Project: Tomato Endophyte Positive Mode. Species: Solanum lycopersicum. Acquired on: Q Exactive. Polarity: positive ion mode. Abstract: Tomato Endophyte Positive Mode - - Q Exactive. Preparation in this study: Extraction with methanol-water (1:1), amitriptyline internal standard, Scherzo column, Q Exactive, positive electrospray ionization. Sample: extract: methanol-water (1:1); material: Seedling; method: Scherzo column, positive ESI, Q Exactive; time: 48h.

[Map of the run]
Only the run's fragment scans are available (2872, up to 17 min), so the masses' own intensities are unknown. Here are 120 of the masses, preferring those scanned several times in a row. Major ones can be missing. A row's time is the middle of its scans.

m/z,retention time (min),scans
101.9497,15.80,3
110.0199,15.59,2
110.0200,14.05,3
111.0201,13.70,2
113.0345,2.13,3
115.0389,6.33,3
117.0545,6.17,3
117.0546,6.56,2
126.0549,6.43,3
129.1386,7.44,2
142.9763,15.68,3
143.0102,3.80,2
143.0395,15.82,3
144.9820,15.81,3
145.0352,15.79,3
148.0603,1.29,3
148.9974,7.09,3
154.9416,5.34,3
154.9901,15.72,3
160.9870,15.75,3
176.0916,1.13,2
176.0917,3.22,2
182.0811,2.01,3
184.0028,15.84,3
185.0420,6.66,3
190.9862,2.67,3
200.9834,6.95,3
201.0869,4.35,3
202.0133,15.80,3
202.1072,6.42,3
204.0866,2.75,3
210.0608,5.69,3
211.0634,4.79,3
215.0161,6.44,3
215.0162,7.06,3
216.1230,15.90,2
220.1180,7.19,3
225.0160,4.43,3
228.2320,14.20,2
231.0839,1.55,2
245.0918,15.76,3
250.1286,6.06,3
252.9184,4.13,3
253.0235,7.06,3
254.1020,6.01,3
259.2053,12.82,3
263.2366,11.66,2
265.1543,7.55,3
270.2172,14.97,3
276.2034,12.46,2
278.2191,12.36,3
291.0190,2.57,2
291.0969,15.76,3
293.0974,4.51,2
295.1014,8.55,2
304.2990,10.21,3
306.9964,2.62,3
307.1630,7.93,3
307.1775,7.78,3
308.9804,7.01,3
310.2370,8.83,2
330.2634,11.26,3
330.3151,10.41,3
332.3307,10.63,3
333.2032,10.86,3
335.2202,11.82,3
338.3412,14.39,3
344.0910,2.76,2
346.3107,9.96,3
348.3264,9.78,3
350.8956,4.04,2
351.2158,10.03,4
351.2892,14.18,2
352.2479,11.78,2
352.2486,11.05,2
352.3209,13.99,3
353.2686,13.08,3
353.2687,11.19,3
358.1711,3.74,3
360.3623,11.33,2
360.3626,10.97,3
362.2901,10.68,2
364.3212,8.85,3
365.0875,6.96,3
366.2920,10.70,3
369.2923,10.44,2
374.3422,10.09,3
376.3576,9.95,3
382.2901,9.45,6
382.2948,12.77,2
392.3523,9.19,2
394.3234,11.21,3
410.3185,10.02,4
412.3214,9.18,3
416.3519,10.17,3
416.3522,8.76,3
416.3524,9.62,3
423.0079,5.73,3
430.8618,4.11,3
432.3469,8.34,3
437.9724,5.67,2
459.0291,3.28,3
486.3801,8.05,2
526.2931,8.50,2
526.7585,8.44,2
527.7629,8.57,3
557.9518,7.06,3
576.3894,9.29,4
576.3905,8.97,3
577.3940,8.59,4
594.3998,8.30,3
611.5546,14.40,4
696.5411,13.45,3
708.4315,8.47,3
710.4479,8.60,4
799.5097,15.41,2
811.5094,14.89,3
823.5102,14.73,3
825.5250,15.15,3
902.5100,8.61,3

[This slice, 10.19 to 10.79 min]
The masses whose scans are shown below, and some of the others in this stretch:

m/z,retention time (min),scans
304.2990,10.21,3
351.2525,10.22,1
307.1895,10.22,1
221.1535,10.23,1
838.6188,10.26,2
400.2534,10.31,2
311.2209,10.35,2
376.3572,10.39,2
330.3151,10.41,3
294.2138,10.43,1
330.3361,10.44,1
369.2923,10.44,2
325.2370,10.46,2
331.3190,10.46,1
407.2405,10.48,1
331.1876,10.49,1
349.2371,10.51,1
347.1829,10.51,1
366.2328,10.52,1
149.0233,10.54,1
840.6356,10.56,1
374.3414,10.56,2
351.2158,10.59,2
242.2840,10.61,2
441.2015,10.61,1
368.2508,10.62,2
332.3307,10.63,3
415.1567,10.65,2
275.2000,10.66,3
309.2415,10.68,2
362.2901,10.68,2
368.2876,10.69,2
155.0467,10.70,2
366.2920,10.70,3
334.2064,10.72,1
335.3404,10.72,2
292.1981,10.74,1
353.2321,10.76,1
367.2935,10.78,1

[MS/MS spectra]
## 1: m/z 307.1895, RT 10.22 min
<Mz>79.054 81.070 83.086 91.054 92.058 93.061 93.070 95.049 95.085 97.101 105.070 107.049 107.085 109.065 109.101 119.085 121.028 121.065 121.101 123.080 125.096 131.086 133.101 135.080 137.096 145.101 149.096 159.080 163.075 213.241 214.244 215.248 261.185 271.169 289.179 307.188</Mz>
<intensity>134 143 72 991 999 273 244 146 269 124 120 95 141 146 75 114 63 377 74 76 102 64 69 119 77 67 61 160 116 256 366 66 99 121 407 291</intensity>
Composition C18H27O4+; not identified further.
Peak assignments:
307.188 C18H27O4+ (precursor)
289.179 C18H25O3+
271.169 C18H23O2+
261.185 C17H25O2+
163.075 C10H11O2+
159.080 C11H11O+
149.096 C10H13O+
145.101 C11H13+
137.096 C9H13O+
135.080 C9H11O+
133.101 C10H13+
131.086 C10H11+
125.096 C8H13O+
123.080 C8H11O+
121.101 C9H13+
121.065 C8H9O+
121.028 C7H5O2+
119.085 C9H11+
109.101 C8H13+
109.065 C7H9O+
107.085 C8H11+
107.049 C7H7O+
105.070 C8H9+
97.101 C7H13+
95.085 C7H11+
95.049 C6H7O+
93.070 C7H9+
91.054 C7H7+
83.086 C6H11+
81.070 C6H9+
79.054 C6H7+

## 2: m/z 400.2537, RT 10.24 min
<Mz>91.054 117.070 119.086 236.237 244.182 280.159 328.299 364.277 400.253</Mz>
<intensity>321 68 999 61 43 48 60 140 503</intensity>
Ion C23H40Cl2N+, likely [M+H]+ of C23H39Cl2N; structure open. Likely class: Benzene and substituted derivatives.
Peak assignments:
400.253 C23H40Cl2N+ (precursor)
364.277 C23H39ClN+
280.159 C14H28Cl2N+
244.182 C14H27ClN+
236.237 C16H30N+
119.086 C9H11+
117.070 C9H9+
91.054 C7H7+

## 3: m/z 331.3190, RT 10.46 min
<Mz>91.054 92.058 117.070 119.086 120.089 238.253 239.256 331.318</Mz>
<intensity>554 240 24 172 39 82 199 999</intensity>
By mass alone: 119.086 C9H11+, 91.054 C7H7+. Often a marker: 91.054 (benzyl or tropylium); isomers are possible. No formula scored well. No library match.

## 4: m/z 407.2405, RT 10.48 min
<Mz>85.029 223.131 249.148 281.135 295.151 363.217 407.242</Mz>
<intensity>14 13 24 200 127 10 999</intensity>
Best ion formula, uncertain: C21H36NaO6+.
Candidates for C21H36O6 [M+Na]+, with the chance of each:
CCC(COC(=O)CCCCC(=O)OCC1CCCC(O)C1)CC1OC1C 10%
none of these 90%
Peak assignments:
407.242 C21H36NaO6+ (precursor)
295.151 C14H24NaO5+
281.135 C13H22NaO5+
249.148 C15H21O3+
223.131 C11H20NaO3+
85.029 C4H5O2+

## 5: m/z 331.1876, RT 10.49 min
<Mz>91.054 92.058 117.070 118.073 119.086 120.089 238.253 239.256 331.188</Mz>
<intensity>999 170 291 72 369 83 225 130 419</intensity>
Ion C18H28NaO4+, likely [M+Na]+ of C18H28O4; structure open.
Peak assignments:
331.188 C18H28NaO4+ (precursor)
119.086 C9H11+
117.070 C9H9+
91.054 C7H7+

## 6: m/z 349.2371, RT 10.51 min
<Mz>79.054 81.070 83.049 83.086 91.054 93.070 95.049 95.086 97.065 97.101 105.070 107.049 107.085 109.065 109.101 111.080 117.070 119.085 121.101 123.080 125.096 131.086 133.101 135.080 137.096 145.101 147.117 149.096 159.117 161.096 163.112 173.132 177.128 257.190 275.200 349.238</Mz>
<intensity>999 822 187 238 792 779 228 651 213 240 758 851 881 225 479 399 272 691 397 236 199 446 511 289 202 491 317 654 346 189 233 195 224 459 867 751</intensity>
Tentatively the lipid MG 18:4;O (C21H34O5, [M+H-H2O]+).
Peak assignments:
349.238 C21H33O4+ (precursor)
275.200 C18H27O2+
257.190 C18H25O+
177.128 C12H17O+
173.132 C13H17+
163.112 C11H15O+
161.096 C11H13O+
159.117 C12H15+
149.096 C10H13O+
147.117 C11H15+
145.101 C11H13+
137.096 C9H13O+
135.080 C9H11O+
133.101 C10H13+
131.086 C10H11+
125.096 C8H13O+
123.080 C8H11O+
121.101 C9H13+
119.085 C9H11+
117.070 C9H9+
111.080 C7H11O+
109.101 C8H13+
109.065 C7H9O+
107.085 C8H11+
107.049 C7H7O+
105.070 C8H9+
97.101 C7H13+
97.065 C6H9O+
95.086 C7H11+
95.049 C6H7O+
93.070 C7H9+
91.054 C7H7+
83.086 C6H11+
83.049 C5H7O+
81.070 C6H9+
79.054 C6H7+

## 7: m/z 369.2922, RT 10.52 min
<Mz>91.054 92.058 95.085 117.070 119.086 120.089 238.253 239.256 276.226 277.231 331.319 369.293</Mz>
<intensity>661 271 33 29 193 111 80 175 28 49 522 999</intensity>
By mass alone: 119.086 C9H11+, 91.054 C7H7+. Often a marker: 91.054 (benzyl or tropylium); isomers are possible. No formula scored well. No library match.

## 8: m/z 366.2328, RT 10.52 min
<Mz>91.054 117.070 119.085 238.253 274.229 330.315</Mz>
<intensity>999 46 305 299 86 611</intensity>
By mass alone: 119.085 C9H11+, 91.054 C7H7+. Often a marker: 91.054 (benzyl or tropylium); isomers are possible. No formula scored well. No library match.

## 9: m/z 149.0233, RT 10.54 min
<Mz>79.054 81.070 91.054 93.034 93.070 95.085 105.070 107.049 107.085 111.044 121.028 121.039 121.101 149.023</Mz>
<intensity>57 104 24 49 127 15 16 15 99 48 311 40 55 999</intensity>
Composition C8H5O3+; not identified further.

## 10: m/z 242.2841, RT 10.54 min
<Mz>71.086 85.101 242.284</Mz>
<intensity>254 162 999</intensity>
Composition C16H36N+; not identified further. Likely class: Organonitrogen compounds.
Peak assignments:
242.284 C16H36N+ (precursor)
85.101 C6H13+
71.086 C5H11+

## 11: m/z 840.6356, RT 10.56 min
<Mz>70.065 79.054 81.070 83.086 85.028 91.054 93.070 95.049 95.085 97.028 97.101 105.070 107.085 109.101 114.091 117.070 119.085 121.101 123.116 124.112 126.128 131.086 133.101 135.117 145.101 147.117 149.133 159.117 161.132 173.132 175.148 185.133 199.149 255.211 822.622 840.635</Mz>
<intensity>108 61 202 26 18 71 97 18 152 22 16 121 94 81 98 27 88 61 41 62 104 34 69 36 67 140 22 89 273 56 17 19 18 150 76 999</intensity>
By mass alone: 173.132 C13H17+, 161.132 C12H17+, 159.117 C12H15+, 149.133 C11H17+, 147.117 C11H15+, 145.101 C11H13+, 135.117 C10H15+, 133.101 C10H13+, 131.086 C10H11+, 126.128 C8H16N+, 124.112 C8H14N+, 123.116 C9H15+, 121.101 C9H13+, 119.085 C9H11+, 117.070 C9H9+, 114.091 C6H12NO+, 109.101 C8H13+, 107.085 C8H11+, 105.070 C8H9+, 97.101 C7H13+, 97.028 C5H5O2+, 95.085 C7H11+, 95.049 C6H7O+, 93.070 C7H9+, 91.054 C7H7+, 85.028 C4H5O2+, 83.086 C6H11+, 81.070 C6H9+, 79.054 C6H7+, 70.065 C4H8N+. Often a marker: 91.054 (benzyl or tropylium), 70.065 (proline immonium); isomers are possible. No formula scored well. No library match.

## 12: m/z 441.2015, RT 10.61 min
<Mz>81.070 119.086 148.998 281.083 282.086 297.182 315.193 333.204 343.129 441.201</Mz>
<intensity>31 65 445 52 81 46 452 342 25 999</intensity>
By mass alone: 119.086 C9H11+, 81.070 C6H9+. No formula scored well. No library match.

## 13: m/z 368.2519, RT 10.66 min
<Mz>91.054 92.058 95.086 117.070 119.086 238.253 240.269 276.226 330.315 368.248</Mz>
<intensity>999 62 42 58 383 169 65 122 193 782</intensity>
By mass alone: 119.086 C9H11+, 117.070 C9H9+, 91.054 C7H7+. Often a marker: 91.054 (benzyl or tropylium); isomers are possible. No formula scored well. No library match.

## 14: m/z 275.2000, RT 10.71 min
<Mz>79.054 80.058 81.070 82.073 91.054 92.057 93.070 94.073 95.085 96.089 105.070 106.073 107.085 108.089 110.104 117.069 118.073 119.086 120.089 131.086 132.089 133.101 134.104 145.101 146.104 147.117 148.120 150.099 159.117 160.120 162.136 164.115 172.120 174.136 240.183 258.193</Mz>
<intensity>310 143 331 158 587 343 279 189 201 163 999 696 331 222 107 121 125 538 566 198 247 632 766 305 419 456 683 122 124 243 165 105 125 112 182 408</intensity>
Composition C18H27O2+; not identified further. May be an in-source fragment. Some main peaks are unassigned, so the spectrum may be mixed.

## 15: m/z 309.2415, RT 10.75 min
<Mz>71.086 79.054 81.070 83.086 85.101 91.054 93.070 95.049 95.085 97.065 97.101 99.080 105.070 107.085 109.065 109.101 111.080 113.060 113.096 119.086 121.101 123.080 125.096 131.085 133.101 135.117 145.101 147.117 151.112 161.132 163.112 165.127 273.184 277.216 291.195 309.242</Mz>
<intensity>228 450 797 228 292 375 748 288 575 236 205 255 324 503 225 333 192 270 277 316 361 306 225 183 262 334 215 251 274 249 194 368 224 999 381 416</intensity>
Probably FA 18:3;O methyl ester, C19H32O3, as [M+H]+.
Peak assignments:
309.242 C19H33O3+ (precursor)
277.216 C18H29O2+
165.127 C11H17O+
163.112 C11H15O+
161.132 C12H17+
151.112 C10H15O+
147.117 C11H15+
145.101 C11H13+
135.117 C10H15+
133.101 C10H13+
131.085 C10H11+
125.096 C8H13O+
123.080 C8H11O+
121.101 C9H13+
119.086 C9H11+
113.096 C7H13O+
113.060 C6H9O2+
111.080 C7H11O+
109.101 C8H13+
109.065 C7H9O+
107.085 C8H11+
105.070 C8H9+
99.080 C6H11O+
97.101 C7H13+
97.065 C6H9O+
95.085 C7H11+
95.049 C6H7O+
93.070 C7H9+
91.054 C7H7+
85.101 C6H13+
83.086 C6H11+
81.070 C6H9+
79.054 C6H7+
71.086 C5H11+

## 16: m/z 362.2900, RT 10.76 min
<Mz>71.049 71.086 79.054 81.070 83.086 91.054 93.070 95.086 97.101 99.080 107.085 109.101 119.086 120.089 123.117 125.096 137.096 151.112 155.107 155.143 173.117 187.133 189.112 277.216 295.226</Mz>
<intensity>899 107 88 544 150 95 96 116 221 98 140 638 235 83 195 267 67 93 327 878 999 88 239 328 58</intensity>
Tentatively the lipid FA 19:1;O3 (C19H36O5, [M+NH4]+).
Peak assignments:
295.226 C18H31O3+
277.216 C18H29O2+
189.112 C9H17O4+
187.133 C10H19O3+
173.117 C9H17O3+
155.143 C10H19O+
155.107 C9H15O2+
151.112 C10H15O+
137.096 C9H13O+
125.096 C8H13O+
123.117 C9H15+
119.086 C9H11+
109.101 C8H13+
107.085 C8H11+
99.080 C6H11O+
97.101 C7H13+
95.086 C7H11+
93.070 C7H9+
91.054 C7H7+
83.086 C6H11+
81.070 C6H9+
79.054 C6H7+
71.086 C5H11+
71.049 C4H7O+

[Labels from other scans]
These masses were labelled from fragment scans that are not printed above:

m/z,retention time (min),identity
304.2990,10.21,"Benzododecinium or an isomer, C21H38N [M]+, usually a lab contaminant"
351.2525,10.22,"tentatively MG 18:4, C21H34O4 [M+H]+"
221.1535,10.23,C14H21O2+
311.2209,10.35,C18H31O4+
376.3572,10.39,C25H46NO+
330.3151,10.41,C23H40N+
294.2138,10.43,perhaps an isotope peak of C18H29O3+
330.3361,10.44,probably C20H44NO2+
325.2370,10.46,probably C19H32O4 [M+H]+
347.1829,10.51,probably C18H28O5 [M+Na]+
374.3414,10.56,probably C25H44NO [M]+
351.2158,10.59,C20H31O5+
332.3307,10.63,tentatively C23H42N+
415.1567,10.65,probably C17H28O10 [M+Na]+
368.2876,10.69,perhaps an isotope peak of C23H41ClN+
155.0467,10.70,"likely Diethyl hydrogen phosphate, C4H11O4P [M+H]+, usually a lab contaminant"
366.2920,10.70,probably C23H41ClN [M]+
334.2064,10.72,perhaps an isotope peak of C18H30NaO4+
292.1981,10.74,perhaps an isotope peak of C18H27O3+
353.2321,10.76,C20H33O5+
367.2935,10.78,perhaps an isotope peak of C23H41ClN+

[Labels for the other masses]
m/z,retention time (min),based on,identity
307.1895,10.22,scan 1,C18H27O4+
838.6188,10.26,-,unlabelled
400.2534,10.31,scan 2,probably C23H39Cl2N [M+H]+
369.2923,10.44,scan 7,unlabelled
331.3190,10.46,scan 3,unlabelled
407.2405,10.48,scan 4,tentatively C21H36NaO6+
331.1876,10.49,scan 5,probably C18H28O4 [M+Na]+
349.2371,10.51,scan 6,"tentatively MG 18:4;O, C21H34O5 [M+H-H2O]+"
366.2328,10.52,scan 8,unlabelled
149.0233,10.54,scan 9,probably C8H5O3+
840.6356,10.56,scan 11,unlabelled
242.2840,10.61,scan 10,C16H36N+
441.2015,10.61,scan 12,unlabelled
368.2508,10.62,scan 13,unlabelled
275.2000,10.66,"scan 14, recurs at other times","probably C18H27O2+ (the spectrum may be mixed) (perhaps background, or a peak's tail)"
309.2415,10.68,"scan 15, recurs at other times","likely FA 18:3;O methyl ester, C19H32O3 [M+H]+ (perhaps background, or a peak's tail)"
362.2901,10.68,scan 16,"tentatively FA 19:1;O3, C19H36O5 [M+NH4]+"
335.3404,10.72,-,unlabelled